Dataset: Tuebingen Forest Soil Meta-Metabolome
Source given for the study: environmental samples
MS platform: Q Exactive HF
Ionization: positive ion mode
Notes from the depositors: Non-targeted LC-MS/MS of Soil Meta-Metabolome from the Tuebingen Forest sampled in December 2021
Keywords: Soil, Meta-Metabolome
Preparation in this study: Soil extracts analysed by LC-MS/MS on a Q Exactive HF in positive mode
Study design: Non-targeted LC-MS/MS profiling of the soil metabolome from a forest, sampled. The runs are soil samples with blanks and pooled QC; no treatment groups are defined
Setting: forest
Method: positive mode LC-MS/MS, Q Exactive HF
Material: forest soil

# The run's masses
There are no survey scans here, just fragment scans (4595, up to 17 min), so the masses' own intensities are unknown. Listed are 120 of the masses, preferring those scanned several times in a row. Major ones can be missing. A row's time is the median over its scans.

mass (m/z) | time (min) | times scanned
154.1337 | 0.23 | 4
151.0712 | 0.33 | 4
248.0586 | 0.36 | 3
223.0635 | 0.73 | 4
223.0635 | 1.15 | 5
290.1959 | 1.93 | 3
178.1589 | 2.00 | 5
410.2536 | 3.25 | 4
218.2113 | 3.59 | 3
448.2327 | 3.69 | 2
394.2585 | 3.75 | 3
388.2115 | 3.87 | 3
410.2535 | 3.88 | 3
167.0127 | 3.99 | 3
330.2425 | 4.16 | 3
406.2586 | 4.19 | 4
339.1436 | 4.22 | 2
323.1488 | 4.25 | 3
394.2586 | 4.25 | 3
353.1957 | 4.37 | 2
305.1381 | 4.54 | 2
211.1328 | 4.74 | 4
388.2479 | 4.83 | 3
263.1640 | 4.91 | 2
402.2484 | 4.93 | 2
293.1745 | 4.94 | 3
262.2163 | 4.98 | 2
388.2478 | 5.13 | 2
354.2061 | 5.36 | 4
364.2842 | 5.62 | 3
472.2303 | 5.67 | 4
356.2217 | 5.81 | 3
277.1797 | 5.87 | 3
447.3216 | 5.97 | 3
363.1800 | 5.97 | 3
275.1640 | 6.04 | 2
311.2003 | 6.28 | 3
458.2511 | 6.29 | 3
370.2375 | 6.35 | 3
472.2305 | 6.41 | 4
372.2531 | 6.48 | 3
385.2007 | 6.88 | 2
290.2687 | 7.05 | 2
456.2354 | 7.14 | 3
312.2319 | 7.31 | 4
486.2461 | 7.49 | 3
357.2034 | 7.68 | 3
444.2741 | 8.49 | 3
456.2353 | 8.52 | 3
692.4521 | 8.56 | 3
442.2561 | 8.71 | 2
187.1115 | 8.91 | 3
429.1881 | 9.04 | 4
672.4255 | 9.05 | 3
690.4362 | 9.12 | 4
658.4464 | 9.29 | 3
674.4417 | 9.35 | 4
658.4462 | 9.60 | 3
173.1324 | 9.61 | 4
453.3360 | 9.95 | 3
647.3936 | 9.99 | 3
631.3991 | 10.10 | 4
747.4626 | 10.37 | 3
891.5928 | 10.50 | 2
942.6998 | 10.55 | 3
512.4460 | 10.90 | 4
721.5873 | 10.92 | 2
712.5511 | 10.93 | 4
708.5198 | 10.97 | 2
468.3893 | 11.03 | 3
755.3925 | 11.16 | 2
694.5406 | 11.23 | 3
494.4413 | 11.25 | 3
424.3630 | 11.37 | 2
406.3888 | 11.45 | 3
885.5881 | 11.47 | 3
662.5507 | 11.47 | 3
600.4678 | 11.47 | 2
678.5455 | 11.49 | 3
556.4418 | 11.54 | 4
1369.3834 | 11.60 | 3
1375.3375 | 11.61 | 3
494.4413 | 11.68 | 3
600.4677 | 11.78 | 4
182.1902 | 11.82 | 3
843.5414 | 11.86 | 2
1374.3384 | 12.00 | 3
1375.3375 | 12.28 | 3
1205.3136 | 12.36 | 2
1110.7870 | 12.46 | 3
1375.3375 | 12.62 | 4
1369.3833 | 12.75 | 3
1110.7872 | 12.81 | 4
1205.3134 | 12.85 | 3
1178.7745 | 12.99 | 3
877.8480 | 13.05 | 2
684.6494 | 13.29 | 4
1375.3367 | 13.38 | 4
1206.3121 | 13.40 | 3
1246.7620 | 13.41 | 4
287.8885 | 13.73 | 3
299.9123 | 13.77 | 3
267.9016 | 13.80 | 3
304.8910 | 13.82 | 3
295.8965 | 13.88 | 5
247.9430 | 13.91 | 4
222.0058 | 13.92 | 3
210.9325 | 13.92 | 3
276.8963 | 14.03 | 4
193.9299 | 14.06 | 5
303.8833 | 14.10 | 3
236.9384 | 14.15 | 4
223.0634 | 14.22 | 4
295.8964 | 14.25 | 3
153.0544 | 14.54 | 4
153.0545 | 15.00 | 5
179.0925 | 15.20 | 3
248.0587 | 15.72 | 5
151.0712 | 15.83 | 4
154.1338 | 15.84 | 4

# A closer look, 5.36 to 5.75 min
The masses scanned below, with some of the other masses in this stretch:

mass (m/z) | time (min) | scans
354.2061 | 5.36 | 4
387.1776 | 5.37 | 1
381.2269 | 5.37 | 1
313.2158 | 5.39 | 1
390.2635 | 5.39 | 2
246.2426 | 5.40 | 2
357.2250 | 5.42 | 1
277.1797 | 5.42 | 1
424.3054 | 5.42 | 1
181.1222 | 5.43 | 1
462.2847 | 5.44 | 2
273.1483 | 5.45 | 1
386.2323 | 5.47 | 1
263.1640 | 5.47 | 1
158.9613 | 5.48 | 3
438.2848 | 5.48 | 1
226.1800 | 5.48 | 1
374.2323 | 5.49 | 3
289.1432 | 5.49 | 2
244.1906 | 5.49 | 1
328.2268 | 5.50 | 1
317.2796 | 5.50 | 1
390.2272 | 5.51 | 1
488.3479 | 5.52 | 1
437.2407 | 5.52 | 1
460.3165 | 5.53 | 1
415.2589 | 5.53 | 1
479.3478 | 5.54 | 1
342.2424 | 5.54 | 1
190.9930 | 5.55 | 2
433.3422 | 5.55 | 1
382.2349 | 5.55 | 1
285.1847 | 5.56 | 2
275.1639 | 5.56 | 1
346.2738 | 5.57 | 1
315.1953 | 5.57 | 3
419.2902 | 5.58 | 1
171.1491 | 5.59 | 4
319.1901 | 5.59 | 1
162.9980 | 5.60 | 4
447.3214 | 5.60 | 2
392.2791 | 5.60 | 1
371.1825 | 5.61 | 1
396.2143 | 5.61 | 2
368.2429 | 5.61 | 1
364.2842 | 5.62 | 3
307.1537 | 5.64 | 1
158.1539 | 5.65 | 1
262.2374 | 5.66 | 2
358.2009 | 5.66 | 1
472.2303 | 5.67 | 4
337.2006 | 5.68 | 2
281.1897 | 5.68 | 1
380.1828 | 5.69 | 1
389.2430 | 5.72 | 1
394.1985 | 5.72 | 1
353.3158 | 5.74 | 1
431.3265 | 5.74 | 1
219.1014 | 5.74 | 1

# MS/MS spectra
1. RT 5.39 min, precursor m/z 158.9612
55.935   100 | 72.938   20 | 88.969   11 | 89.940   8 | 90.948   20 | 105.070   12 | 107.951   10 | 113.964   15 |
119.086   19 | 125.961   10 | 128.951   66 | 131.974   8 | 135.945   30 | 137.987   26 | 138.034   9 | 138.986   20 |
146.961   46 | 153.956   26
Likely inorganic or metal-containing ion. Estimated probability 0.80.

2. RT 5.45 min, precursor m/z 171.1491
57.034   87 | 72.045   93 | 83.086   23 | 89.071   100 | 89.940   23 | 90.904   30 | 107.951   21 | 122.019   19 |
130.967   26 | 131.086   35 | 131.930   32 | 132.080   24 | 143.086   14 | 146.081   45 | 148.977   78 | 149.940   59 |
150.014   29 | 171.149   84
C9H19N2O+; most likely C9H18N2O as [M+H]+. No structure assigned. Much of the strong signal is not assigned to this ion.

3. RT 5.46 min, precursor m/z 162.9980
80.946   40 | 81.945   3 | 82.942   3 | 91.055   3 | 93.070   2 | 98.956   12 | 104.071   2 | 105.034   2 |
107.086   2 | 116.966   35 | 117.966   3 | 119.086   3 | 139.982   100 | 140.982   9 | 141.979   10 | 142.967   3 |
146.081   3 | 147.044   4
Likely inorganic or metal-containing ion. Estimated probability 0.80.

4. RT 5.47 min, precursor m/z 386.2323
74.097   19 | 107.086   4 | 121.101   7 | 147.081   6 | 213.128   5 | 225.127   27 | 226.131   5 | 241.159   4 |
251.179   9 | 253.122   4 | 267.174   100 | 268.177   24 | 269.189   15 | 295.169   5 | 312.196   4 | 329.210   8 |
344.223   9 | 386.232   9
Tentative composition C23H32NO4+. Estimated probability 0.78.
Annotated peaks: 74.097 C4H12N+; 147.081 C10H11O+; 213.128 C15H17O+; 225.127 C16H17O+; 251.179 C19H23+; 267.174 C19H23O+; 295.169 C20H23O2+; 312.196 C20H26NO2+; 386.232 C23H32NO4+ (precursor)

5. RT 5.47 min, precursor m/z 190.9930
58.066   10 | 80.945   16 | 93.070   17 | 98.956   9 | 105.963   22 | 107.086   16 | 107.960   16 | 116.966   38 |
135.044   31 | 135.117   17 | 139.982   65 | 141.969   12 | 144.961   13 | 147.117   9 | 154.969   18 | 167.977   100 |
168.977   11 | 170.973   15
Likely inorganic or metal-containing ion. Estimated probability 0.80.

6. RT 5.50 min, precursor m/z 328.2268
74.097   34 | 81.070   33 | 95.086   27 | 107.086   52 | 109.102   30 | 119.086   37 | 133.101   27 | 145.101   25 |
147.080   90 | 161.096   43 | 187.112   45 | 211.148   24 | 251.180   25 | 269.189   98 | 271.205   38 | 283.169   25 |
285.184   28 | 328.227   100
Tentative composition C21H30NO2+. This scan alone may not settle the call. Estimated probability 0.74.
Annotated peaks: 74.097 C4H12N+; 81.070 C6H9+; 95.086 C7H11+; 107.086 C8H11+; 109.102 C8H13+; 119.086 C9H11+; 147.080 C10H11O+; 161.096 C11H13O+; 187.112 C13H15O+; 211.148 C16H19+; 251.180 C19H23+; 269.189 C19H25O+; 271.205 C19H27O+; 283.169 C19H23O2+; 328.227 C21H30NO2+ (precursor)

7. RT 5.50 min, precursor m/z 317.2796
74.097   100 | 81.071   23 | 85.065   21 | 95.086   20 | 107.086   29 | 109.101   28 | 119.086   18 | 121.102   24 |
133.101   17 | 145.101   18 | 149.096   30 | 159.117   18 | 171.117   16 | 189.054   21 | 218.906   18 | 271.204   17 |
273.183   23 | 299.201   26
Tentative composition C17H37N2O3+. This scan alone may not settle the call. Estimated probability 0.77.
Annotated peaks: 74.097 C4H12N+; 81.071 C6H9+; 85.065 C5H9O+; 95.086 C7H11+; 107.086 C8H11+; 109.101 C8H13+; 119.086 C9H11+; 149.096 C10H13O+

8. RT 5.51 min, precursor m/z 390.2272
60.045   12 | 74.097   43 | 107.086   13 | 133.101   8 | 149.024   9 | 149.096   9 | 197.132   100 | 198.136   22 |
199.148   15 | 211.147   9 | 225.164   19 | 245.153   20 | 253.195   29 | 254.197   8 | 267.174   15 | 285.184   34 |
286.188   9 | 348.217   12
Tentative composition C22H32NO5+. This scan alone may not settle the call. Estimated probability 0.80.
Annotated peaks: 60.045 C2H6NO+; 74.097 C4H12N+; 107.086 C8H11+; 149.024 C8H5O3+; 149.096 C10H13O+; 197.132 C15H17+; 199.148 C15H19+; 211.147 C16H19+; 225.164 C17H21+; 245.153 C16H21O2+; 253.195 C19H25+; 267.174 C19H23O+; 285.184 C19H25O2+; 348.217 C20H30NO4+

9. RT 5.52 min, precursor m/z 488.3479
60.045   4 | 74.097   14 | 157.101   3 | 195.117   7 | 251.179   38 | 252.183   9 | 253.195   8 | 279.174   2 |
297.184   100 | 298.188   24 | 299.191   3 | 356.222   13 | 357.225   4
Tentative formulas, best first: C28H46N3O4+ 0.26. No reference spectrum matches.

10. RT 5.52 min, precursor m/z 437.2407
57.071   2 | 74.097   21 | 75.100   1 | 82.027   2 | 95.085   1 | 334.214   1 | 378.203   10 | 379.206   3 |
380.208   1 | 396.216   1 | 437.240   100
Tentative composition C24H34N2NaO4+. This ion alone may not settle the call. Estimated probability 0.80.
Annotated peaks: 57.071 C4H9+; 74.097 C4H12N+; 82.027 C2H5NNaO+; 378.203 C22H29NNaO3+; 437.240 C24H34N2NaO4+ (precursor)

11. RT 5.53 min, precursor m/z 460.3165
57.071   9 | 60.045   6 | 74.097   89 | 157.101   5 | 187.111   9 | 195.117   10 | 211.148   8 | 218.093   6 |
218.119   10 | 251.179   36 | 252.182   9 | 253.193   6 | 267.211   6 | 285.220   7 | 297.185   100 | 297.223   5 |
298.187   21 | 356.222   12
Small ions: 157.101 C12H13+. Formula: undetermined. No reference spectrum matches.

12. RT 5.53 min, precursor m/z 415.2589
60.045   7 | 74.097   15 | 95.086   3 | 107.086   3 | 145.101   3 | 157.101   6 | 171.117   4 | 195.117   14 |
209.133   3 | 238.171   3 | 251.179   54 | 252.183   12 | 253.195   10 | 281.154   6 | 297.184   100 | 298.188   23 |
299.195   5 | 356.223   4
Tentative composition C24H35N2O4+. Estimated probability 0.51.
Annotated peaks: 60.045 C2H6NO+; 74.097 C4H12N+; 157.101 C12H13+; 195.117 C15H15+; 251.179 C19H23+; 253.195 C19H25+; 281.154 C19H21O2+; 297.184 C20H25O2+

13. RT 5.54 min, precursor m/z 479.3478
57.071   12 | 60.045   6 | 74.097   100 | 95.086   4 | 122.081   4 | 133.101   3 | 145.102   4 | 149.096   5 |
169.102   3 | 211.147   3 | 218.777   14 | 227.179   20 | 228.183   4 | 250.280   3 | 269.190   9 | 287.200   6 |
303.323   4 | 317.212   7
Small ions: 74.097 C4H12N+. Tentative formulas, best first: C27H47N2O5+ 0.36. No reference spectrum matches.

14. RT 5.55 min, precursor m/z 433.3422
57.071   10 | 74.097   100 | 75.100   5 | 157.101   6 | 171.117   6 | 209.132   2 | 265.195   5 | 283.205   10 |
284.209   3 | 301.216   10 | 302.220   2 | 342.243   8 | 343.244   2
Tentative composition C26H45N2O3+. This ion alone may not settle the call. Estimated probability 0.78.
Annotated peaks: 57.071 C4H9+; 74.097 C4H12N+; 157.101 C12H13+; 301.216 C20H29O2+

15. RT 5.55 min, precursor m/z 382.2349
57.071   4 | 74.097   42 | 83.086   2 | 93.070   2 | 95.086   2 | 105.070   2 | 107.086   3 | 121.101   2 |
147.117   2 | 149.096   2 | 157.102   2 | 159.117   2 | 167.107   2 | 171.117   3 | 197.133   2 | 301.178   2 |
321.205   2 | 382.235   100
C22H33NNaO3+; most likely C22H33NO3 as [M+Na]+. No structure assigned. Estimated probability 0.84.
Annotated peaks: 57.071 C4H9+; 74.097 C4H12N+; 95.086 C7H11+; 105.070 C8H9+; 107.086 C8H11+; 149.096 C10H13O+; 157.102 C12H13+; 167.107 C10H15O2+; 197.133 C15H17+; 301.178 C17H26NaO3+; 382.235 C22H33NNaO3+ (precursor)
Possible structures for C22H33NO3 [M+Na]+ (probability): CC(=O)NC1CCC2(C)C(=CCC3C2CCC2(C)C(C(=O)O)CCC32)C1 (0.17); CC1(C(=O)O)CCCC2(C)C3CC4C#CC3(CCC12)CC4C[N+](C)(C)[O-] (0.09); something else (0.74)

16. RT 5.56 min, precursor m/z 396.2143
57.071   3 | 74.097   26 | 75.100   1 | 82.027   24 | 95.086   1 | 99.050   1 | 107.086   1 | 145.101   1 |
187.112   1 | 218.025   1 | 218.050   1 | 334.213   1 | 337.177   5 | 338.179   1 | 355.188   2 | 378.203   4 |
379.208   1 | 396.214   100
C22H31NNaO4+; most likely C22H31NO4 as [M+Na]+. No structure assigned. Estimated probability 0.80.
Annotated peaks: 57.071 C4H9+; 74.097 C4H12N+; 82.027 C2H5NNaO+; 355.188 C20H28NaO4+; 378.203 C22H29NNaO3+; 396.214 C22H31NNaO4+ (precursor)

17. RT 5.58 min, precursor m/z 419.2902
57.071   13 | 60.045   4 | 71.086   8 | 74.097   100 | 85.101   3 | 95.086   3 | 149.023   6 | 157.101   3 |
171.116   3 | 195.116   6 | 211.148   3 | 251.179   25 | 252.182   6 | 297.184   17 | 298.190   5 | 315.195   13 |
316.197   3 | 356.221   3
Tentative composition C24H39N2O4+. This ion alone may not settle the call. Estimated probability 0.87.
Annotated peaks: 57.071 C4H9+; 71.086 C5H11+; 74.097 C4H12N+; 149.023 C8H5O3+; 195.116 C15H15+; 315.195 C20H27O3+

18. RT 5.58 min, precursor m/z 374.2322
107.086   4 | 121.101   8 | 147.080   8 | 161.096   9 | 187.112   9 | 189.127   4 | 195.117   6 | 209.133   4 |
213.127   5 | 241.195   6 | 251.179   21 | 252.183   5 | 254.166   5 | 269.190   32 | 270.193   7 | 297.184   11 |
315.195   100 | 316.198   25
Tentative composition C22H32NO4+. Estimated probability 0.79.
Annotated peaks: 107.086 C8H11+; 147.080 C10H11O+; 161.096 C11H13O+; 187.112 C13H15O+; 195.117 C15H15+; 209.133 C16H17+; 213.127 C15H17O+; 241.195 C18H25+; 251.179 C19H23+; 269.190 C19H25O+; 297.184 C20H25O2+; 315.195 C20H27O3+

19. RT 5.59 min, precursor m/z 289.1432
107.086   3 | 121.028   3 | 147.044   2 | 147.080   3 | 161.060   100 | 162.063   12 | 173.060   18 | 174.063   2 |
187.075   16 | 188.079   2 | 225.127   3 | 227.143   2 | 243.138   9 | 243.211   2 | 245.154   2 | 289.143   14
[M+H]+ of C17H20O4; best candidate, uncertain: CC1(C(=O)O)CCCC2(C)c3ccc(O)cc3C(=O)CC12. Estimated probability 0.65. Class: Prenol lipids.
Annotated peaks: 161.060 C10H9O2+; 173.060 C11H9O2+; 187.075 C12H11O2+; 243.138 C16H19O2+; 289.143 C17H21O4+ (precursor)
Possible structures for C17H20O4 [M+H]+ (probability): CC1(C(=O)O)CCCC2(C)c3ccc(O)cc3C(=O)CC12 (0.65); CC1(C(=O)O)CCCC2(C)c3cc(O)ccc3C(=O)CC12 (in silico) (0.03); something else (0.32)

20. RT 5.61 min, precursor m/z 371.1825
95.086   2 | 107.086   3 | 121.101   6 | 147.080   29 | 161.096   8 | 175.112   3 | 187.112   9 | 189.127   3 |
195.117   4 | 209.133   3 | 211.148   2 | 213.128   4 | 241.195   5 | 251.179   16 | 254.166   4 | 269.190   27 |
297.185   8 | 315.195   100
C20H28NaO5+; most likely C20H28O5 as [M+Na]+. No structure assigned. This ion alone may not settle the call. Estimated probability 0.72.
Annotated peaks: 147.080 C10H11O+; 161.096 C11H13O+; 187.112 C13H15O+; 213.128 C15H17O+; 241.195 C18H25+; 251.179 C19H23+; 269.190 C19H25O+; 297.185 C20H25O2+

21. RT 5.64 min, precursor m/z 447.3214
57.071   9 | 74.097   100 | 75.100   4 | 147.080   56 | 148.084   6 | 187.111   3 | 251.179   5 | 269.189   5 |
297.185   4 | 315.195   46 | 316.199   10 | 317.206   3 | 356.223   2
Tentative composition C26H43N2O4+. This ion alone may not settle the call. Estimated probability 0.67.
Annotated peaks: 57.071 C4H9+; 74.097 C4H12N+; 147.080 C10H11O+; 269.189 C19H25O+; 315.195 C20H27O3+

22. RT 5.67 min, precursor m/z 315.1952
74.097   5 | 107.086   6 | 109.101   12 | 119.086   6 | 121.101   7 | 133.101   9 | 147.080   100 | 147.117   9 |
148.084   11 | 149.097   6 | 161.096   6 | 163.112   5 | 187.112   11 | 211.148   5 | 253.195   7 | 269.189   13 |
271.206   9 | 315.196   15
Ion formula C20H27O3+; adduct and structure open. Estimated probability 1.00.
Annotated peaks: 107.086 C8H11+; 109.101 C8H13+; 119.086 C9H11+; 147.080 C10H11O+; 149.097 C10H13O+; 161.096 C11H13O+; 163.112 C11H15O+; 187.112 C13H15O+; 211.148 C16H19+; 253.195 C19H25+; 269.189 C19H25O+; 271.206 C19H27O+; 315.196 C20H27O3+ (precursor)

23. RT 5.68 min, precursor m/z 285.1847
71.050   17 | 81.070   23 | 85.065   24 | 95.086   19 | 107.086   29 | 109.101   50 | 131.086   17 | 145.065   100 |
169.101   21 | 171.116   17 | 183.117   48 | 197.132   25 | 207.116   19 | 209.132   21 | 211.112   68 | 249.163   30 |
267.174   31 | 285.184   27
Ion formula C19H25O2+; adduct and structure open. Estimated probability 1.00.
Annotated peaks: 71.050 C4H7O+; 81.070 C6H9+; 85.065 C5H9O+; 95.086 C7H11+; 107.086 C8H11+; 109.101 C8H13+; 145.065 C10H9O+; 169.101 C13H13+; 183.117 C14H15+; 197.132 C15H17+; 207.116 C16H15+; 209.132 C16H17+; 211.112 C15H15O+; 249.163 C19H21+; 267.174 C19H23O+; 285.184 C19H25O2+ (precursor)

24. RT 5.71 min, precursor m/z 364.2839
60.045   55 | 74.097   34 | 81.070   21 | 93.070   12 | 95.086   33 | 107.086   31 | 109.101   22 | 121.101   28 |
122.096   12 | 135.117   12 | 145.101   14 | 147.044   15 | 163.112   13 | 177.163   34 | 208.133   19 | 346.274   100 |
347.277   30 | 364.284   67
Ion formula C22H38NO3+; adduct and structure open. Estimated probability 0.98.
Annotated peaks: 60.045 C2H6NO+; 74.097 C4H12N+; 81.070 C6H9+; 93.070 C7H9+; 95.086 C7H11+; 107.086 C8H11+; 109.101 C8H13+; 122.096 C8H12N+; 147.044 C9H7O2+; 163.112 C11H15O+; 177.163 C13H21+; 208.133 C12H18NO2+; 346.274 C22H36NO2+; 364.284 C22H38NO3+ (precursor)

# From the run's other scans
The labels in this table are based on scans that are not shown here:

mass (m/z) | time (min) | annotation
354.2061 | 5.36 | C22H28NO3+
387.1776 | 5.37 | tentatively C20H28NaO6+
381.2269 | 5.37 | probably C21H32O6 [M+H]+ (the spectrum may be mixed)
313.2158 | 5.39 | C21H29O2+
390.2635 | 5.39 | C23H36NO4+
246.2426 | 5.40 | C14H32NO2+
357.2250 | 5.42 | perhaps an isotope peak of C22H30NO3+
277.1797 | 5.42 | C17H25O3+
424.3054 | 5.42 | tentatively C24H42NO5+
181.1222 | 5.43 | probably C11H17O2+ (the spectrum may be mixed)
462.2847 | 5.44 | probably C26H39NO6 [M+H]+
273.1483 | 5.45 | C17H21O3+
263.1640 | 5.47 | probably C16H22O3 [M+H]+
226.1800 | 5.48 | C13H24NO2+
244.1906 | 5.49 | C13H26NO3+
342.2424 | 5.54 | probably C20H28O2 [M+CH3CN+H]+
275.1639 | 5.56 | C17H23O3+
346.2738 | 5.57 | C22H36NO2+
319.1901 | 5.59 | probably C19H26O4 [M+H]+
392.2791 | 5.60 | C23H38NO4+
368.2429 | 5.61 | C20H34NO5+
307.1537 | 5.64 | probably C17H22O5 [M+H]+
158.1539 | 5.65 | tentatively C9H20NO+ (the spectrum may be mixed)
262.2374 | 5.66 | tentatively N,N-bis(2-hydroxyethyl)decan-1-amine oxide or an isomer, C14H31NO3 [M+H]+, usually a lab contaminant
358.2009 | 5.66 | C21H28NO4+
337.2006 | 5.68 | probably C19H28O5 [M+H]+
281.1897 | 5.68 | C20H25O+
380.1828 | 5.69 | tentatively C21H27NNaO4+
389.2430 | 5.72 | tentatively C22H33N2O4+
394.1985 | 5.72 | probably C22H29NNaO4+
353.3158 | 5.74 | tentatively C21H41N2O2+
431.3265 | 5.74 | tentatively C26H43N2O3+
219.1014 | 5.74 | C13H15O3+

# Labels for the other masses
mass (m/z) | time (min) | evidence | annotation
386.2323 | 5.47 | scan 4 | tentatively C23H32NO4+
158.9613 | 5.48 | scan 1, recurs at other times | probably an inorganic or metal-containing ion (perhaps background, or a peak's tail)
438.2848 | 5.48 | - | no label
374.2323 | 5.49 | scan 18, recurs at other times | tentatively C22H32NO4+ (perhaps background, or a peak's tail)
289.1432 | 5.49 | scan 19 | tentatively CC1(C(=O)O)CCCC2(C)c3ccc(O)cc3C(=O)CC12, C17H20O4 [M+H]+
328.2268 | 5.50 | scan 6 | tentatively C21H30NO2+
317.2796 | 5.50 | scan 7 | tentatively C17H37N2O3+
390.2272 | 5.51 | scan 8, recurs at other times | tentatively C22H32NO5+ (perhaps background, or a peak's tail)
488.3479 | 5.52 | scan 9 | no label
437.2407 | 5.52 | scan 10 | tentatively C24H34N2NaO4+
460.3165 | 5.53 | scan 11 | no label
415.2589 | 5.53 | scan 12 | tentatively C24H35N2O4+
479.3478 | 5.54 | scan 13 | no label
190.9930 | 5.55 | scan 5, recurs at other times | probably an inorganic or metal-containing ion (perhaps background, or a peak's tail)
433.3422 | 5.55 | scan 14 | tentatively C26H45N2O3+
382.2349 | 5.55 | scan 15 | probably C22H33NO3 [M+Na]+
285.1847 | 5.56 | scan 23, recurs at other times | C19H25O2+ (perhaps background, or a peak's tail)
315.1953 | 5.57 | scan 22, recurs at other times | C20H27O3+ (perhaps background, or a peak's tail)
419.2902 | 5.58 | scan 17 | tentatively C24H39N2O4+
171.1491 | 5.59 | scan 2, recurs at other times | probably C9H18N2O [M+H]+ (the spectrum may be mixed) (perhaps background, or a peak's tail)
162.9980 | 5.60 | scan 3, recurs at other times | probably an inorganic or metal-containing ion (perhaps background, or a peak's tail)
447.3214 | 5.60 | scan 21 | tentatively C26H43N2O4+
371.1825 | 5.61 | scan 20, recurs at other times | probably C20H28O5 [M+Na]+ (perhaps background, or a peak's tail)
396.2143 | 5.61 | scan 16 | probably C22H31NO4 [M+Na]+
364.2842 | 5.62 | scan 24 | C22H38NO3+
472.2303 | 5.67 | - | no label